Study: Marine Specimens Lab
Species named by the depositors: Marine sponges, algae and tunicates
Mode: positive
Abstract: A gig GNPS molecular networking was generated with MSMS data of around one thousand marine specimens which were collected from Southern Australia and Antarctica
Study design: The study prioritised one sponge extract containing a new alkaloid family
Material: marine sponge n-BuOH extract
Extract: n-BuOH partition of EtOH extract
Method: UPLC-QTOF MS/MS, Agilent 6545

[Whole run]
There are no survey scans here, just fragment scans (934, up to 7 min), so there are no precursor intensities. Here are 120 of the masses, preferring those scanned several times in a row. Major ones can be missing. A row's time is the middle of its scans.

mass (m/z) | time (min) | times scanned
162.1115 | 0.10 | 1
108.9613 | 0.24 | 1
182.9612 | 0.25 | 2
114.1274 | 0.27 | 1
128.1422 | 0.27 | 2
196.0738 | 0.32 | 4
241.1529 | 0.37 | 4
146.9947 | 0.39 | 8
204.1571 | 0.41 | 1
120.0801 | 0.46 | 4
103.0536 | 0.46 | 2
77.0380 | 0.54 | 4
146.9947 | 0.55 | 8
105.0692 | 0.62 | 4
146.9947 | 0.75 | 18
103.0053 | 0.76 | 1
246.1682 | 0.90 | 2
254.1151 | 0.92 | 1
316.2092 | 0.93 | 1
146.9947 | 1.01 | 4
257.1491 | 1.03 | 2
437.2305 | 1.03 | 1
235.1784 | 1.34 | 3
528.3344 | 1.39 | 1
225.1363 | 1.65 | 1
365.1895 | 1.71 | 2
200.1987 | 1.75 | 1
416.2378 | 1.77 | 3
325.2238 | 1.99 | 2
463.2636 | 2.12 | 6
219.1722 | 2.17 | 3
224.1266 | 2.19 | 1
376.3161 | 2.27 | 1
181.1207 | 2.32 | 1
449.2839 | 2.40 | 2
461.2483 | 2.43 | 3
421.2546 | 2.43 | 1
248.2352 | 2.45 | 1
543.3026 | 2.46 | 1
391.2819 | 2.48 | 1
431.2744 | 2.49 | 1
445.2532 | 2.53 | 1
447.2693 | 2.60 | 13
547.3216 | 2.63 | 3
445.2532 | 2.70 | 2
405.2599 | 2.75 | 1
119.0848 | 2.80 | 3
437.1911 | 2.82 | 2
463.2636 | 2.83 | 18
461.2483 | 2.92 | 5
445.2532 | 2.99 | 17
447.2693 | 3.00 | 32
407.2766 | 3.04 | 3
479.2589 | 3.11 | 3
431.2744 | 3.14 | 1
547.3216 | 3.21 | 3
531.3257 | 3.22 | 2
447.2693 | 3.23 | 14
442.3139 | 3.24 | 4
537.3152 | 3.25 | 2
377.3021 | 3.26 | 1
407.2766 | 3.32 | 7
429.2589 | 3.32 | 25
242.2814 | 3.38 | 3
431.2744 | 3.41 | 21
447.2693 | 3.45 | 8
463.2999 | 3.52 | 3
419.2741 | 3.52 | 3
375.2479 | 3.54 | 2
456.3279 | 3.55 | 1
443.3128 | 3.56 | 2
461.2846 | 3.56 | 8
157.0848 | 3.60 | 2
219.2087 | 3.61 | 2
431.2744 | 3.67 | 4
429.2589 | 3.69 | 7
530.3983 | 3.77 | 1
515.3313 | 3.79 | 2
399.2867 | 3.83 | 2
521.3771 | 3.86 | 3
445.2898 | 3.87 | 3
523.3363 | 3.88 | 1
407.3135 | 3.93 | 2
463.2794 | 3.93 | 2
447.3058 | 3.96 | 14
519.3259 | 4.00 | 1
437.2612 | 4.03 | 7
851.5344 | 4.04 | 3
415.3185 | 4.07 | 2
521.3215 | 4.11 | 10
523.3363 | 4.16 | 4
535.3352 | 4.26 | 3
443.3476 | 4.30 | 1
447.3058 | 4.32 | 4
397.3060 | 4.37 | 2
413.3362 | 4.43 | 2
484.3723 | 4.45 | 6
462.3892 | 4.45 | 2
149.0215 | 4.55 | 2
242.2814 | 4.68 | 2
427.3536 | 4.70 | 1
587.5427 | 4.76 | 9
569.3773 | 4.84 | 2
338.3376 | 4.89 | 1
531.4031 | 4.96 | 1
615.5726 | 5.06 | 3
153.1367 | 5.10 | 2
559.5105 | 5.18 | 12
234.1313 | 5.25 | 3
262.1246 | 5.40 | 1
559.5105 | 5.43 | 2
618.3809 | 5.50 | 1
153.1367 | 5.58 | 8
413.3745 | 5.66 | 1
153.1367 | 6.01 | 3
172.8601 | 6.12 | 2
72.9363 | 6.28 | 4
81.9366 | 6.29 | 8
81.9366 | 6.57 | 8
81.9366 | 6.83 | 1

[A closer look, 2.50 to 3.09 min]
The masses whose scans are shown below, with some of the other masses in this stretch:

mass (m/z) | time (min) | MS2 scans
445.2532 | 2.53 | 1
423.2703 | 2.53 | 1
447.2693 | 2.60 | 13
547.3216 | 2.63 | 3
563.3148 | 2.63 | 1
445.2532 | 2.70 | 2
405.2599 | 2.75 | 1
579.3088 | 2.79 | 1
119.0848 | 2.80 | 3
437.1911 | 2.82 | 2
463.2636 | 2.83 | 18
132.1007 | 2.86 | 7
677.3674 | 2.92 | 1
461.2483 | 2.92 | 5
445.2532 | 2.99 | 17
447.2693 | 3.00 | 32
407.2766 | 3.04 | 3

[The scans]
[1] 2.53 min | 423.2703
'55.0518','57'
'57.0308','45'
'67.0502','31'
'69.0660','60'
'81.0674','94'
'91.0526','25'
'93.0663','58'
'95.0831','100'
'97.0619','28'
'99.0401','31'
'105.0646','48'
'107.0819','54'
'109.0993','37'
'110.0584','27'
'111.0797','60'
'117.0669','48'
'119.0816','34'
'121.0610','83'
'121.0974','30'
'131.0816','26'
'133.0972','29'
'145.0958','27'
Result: By mass alone: 145.0958 C6H13N2O2+, 105.0646 C3H9N2O2+. No formula scored well. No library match.

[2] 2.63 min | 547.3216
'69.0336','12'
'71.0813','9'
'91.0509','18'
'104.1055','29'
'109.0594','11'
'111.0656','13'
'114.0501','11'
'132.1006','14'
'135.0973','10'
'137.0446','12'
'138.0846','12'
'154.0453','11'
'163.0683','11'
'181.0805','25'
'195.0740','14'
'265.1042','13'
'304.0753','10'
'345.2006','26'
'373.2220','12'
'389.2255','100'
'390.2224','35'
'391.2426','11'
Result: By mass alone: 104.1055 C5H14NO+. Often a marker: 104.1055 (choline); isomers are possible. No formula scored well. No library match.

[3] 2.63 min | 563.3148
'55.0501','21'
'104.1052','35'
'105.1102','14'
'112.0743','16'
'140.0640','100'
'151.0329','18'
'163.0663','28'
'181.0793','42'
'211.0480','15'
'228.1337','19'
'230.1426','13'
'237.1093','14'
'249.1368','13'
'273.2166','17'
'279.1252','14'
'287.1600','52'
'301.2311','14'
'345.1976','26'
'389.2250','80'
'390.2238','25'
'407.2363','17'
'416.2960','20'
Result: Best ion formula, uncertain: C24H52O12P+. This ion alone may not settle the call. Much of the strong signal is not assigned to this ion.

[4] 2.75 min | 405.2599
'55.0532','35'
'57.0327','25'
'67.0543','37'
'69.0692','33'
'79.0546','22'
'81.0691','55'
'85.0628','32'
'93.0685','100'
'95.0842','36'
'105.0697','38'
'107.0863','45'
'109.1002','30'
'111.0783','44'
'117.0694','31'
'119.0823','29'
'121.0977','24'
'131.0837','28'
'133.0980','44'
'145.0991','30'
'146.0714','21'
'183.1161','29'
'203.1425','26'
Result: Best ion formula, uncertain: C24H37O5+. Confidence 0.85.
Peaks:
- 55.0532 = C4H7+
- 57.0327 = C3H5O+
- 67.0543 = C5H7+
- 69.0692 = C5H9+
- 79.0546 = C6H7+
- 81.0691 = C6H9+
- 93.0685 = C7H9+
- 95.0842 = C7H11+
- 105.0697 = C8H9+
- 107.0863 = C8H11+
- 109.1002 = C8H13+
- 117.0694 = C9H9+
- 183.1161 = C14H15+
- 203.1425 = C14H19O+

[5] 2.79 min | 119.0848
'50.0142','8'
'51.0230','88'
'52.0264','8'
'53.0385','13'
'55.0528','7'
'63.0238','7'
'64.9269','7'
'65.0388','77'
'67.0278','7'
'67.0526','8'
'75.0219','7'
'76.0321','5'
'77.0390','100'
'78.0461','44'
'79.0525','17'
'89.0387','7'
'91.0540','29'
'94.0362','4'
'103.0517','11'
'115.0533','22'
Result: The ion is C9H11+. Confidence 0.99.
Peaks:
- 51.0230 = C4H3+
- 53.0385 = C4H5+
- 55.0528 = C4H7+
- 63.0238 = C5H3+
- 65.0388 = C5H5+
- 77.0390 = C6H5+
- 89.0387 = C7H5+
- 91.0540 = C7H7+

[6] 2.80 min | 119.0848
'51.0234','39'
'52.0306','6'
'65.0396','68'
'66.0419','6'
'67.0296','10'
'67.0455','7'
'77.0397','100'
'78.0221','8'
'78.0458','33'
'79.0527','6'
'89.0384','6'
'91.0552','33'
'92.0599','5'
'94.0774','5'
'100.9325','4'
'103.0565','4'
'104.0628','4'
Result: The ion is C9H11+. Confidence 0.99.
Peaks:
- 51.0234 = C4H3+
- 65.0396 = C5H5+
- 77.0397 = C6H5+
- 79.0527 = C6H7+
- 89.0384 = C7H5+
- 91.0552 = C7H7+

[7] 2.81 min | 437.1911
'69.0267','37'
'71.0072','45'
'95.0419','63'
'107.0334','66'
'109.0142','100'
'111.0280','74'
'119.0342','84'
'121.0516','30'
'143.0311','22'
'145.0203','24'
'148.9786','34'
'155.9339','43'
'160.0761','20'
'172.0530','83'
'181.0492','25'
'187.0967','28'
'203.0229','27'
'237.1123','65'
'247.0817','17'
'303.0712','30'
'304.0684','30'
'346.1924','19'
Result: [M+Na]+ of C24H30O6; best candidate, uncertain: Eplerenone, COC(=O)C1CC2=CC(=O)CCC2(C)C23OC2CC2(C)C(CCC24CCC(=O)O4)C13. This scan alone may not settle the call. Confidence 0.53.
Peaks:
- 107.0334 = C3H7O4+
- 109.0142 = C2H5O5+
- 111.0280 = C2H7O5+
- 119.0342 = C4H7O4+
- 143.0311 = C4H8NaO4+
- 181.0492 = C9H9O4+
- 187.0967 = C9H15O4+
- 237.1123 = C13H17O4+
Chance of each structure for C24H30O6 [M+Na]+:
- Eplerenone, COC(=O)C1CC2=CC(=O)CCC2(C)C23OC2CC2(C)C(CCC24CCC(=O)O4)C13 0.53
- other 0.47

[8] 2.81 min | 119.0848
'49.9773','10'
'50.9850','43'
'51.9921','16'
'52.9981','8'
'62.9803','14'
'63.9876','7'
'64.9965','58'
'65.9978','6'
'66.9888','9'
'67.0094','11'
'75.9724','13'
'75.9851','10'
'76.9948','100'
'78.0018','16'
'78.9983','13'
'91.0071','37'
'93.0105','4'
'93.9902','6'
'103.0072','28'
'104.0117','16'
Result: The ion is C9H11+. This scan alone may not settle the call. Much of the strong signal is not assigned to this ion.

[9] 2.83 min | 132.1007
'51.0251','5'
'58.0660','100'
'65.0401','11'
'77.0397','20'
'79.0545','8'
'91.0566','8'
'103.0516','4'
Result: The ion is C6H14NO2+. This scan alone may not settle the call. Confidence 0.97.
Peaks:
- 58.0660 = C3H8N+
- 79.0545 = C6H7+
Chance of each structure:
- (3-hydroxy-2-oxopropyl)-trimethylazanium, C[N+](C)(C)CC(=O)CO as [M]+ 0.04
- Alanine betaine, CC(C(=O)[O-])[N+](C)(C)C as [M]+ 0.04
- (2-methoxy-2-oxoethyl)-trimethylazanium, COC(=O)C[N+](C)(C)C as [M]+ 0.03
- other 0.89

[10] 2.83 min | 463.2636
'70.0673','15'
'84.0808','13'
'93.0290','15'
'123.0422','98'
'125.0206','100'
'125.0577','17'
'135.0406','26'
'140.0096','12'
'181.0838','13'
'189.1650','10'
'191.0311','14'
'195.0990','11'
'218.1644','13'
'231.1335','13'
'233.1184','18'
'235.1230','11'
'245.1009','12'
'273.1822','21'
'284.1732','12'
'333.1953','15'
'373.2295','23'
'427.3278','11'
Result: By mass alone: 84.0808 C5H10N+. No formula scored well. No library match.

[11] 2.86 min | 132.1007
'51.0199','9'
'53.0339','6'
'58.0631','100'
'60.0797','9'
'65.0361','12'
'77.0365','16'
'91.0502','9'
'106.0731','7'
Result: The ion is C6H14NO2+. This scan alone may not settle the call. Much of the strong signal is not assigned to this ion.

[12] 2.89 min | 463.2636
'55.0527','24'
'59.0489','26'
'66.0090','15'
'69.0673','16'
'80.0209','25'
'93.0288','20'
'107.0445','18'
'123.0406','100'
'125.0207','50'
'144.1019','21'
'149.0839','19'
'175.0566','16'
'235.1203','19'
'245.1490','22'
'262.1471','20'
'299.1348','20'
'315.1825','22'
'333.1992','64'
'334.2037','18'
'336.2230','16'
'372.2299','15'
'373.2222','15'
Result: By mass alone: 59.0489 C3H7O+, 55.0527 C4H7+. No formula scored well. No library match.

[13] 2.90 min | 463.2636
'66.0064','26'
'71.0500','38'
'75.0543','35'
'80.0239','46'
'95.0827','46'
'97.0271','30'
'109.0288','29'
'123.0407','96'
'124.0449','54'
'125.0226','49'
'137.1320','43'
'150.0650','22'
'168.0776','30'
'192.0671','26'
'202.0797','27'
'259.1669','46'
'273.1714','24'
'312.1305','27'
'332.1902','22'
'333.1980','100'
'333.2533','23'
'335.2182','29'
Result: By mass alone: 75.0543 C2H7N2O+, 71.0500 C4H7O+. No formula scored well. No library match.

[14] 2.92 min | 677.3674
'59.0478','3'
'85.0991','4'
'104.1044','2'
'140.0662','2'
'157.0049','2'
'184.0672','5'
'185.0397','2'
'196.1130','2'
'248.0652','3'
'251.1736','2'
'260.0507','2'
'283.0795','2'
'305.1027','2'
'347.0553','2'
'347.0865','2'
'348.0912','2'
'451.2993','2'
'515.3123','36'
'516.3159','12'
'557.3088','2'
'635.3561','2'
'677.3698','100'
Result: Neutral losses: C6H10O5 to 515.3123. By mass alone: 59.0478 C3H7O+. No formula scored well. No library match.

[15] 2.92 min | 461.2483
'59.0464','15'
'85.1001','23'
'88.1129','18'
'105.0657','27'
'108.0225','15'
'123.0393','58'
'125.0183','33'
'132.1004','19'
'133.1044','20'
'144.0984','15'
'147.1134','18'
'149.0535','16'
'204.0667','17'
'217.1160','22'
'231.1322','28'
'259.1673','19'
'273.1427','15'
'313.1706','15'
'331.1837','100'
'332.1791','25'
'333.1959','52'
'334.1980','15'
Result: Best ion formula, uncertain: C24H38NaO7+. The call may need more than this one scan. Much of the strong signal is not assigned to this ion.

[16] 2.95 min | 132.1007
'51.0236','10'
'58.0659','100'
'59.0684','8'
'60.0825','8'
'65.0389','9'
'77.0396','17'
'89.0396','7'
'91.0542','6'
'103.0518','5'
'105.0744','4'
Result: The ion is C6H14NO2+. This scan alone may not settle the call. Confidence 0.97.
Peaks:
- 51.0236 = C4H3+
- 58.0659 = C3H8N+
- 65.0389 = C5H5+
Chance of each structure:
- (3-hydroxy-2-oxopropyl)-trimethylazanium, C[N+](C)(C)CC(=O)CO as [M]+ 0.04
- Alanine betaine, CC(C(=O)[O-])[N+](C)(C)C as [M]+ 0.04
- (2-methoxy-2-oxoethyl)-trimethylazanium, COC(=O)C[N+](C)(C)C as [M]+ 0.03
- other 0.89

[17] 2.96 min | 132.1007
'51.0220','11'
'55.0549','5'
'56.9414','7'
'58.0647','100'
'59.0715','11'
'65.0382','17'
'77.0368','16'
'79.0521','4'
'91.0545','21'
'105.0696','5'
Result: Ion C6H14NO2+, likely [M+H]+ of C6H13NO2; structure open. Confidence 0.72.
Peaks:
- 51.0220 = C4H3+
- 55.0549 = C4H7+
- 58.0647 = C3H8N+
- 65.0382 = C5H5+
Chance of each structure:
- Alanine betaine, CC(C(=O)[O-])[N+](C)(C)C as [M+H]+ 0.32
- (2-methoxy-2-oxoethyl)-trimethylazanium, COC(=O)C[N+](C)(C)C as [M]+ 0.07
- Beta-alanine betaine, C[N+](C)(C)CCC(=O)[O-] as [M+H]+ 0.04
- (3-hydroxy-2-oxopropyl)-trimethylazanium, C[N+](C)(C)CC(=O)CO as [M]+ 0.04
- other 0.53

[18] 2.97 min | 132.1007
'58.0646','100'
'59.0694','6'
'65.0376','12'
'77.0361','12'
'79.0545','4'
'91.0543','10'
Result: Ion C6H14NO2+, likely [M+H]+ of C6H13NO2; structure open. Confidence 0.72.
Peaks:
- 58.0646 = C3H8N+
- 65.0376 = C5H5+
- 79.0545 = C6H7+
Chance of each structure:
- Alanine betaine, CC(C(=O)[O-])[N+](C)(C)C as [M+H]+ 0.32
- (2-methoxy-2-oxoethyl)-trimethylazanium, COC(=O)C[N+](C)(C)C as [M]+ 0.07
- Beta-alanine betaine, C[N+](C)(C)CCC(=O)[O-] as [M+H]+ 0.04
- (3-hydroxy-2-oxopropyl)-trimethylazanium, C[N+](C)(C)CC(=O)CO as [M]+ 0.04
- other 0.53

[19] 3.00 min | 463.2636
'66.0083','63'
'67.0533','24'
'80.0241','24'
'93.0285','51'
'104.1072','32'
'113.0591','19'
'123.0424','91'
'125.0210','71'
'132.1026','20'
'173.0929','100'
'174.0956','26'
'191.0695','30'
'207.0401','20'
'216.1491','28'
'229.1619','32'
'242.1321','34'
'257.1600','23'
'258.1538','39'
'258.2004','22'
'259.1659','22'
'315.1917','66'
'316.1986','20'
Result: By mass alone: 104.1072 C5H14NO+. Often a marker: 104.1072 (choline); isomers are possible. No formula scored well. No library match.

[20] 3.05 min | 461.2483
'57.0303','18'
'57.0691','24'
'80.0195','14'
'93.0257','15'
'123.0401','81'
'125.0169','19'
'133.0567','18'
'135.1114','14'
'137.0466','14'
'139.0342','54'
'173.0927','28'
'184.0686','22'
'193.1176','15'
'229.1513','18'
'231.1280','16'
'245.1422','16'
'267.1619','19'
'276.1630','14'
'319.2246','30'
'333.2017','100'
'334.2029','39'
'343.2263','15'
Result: By mass alone: 135.1114 C5H15N2O2+, 57.0691 C4H9+. No formula scored well. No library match.

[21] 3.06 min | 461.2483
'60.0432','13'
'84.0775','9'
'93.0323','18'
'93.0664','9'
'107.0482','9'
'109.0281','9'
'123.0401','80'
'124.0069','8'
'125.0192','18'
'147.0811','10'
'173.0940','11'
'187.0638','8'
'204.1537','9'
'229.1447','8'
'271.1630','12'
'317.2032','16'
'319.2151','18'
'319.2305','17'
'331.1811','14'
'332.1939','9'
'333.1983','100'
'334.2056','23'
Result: By mass alone: 60.0432 C2H6NO+. Candidate ion formulas, none certain: C22H41N2O4S2+ 0.08. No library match.

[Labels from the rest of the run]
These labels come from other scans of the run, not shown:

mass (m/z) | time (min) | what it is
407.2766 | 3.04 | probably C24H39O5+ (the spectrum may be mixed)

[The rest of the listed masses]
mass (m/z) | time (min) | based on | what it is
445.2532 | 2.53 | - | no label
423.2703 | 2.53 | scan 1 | no label
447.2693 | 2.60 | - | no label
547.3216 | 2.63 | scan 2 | no label
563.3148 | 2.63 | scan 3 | tentatively C24H52O12P+ (the spectrum may be mixed)
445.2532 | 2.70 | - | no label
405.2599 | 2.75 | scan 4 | tentatively C24H37O5+
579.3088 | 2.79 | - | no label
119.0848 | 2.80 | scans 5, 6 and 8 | C9H11+
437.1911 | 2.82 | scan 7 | tentatively Eplerenone, C24H30O6 [M+Na]+
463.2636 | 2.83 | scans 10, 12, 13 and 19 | no label
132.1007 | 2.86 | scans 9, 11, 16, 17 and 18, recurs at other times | probably C6H13NO2 [M+H]+ (perhaps background, or a peak's tail)
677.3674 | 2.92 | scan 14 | no label
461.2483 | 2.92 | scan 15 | tentatively C24H38NaO7+ (the spectrum may be mixed)
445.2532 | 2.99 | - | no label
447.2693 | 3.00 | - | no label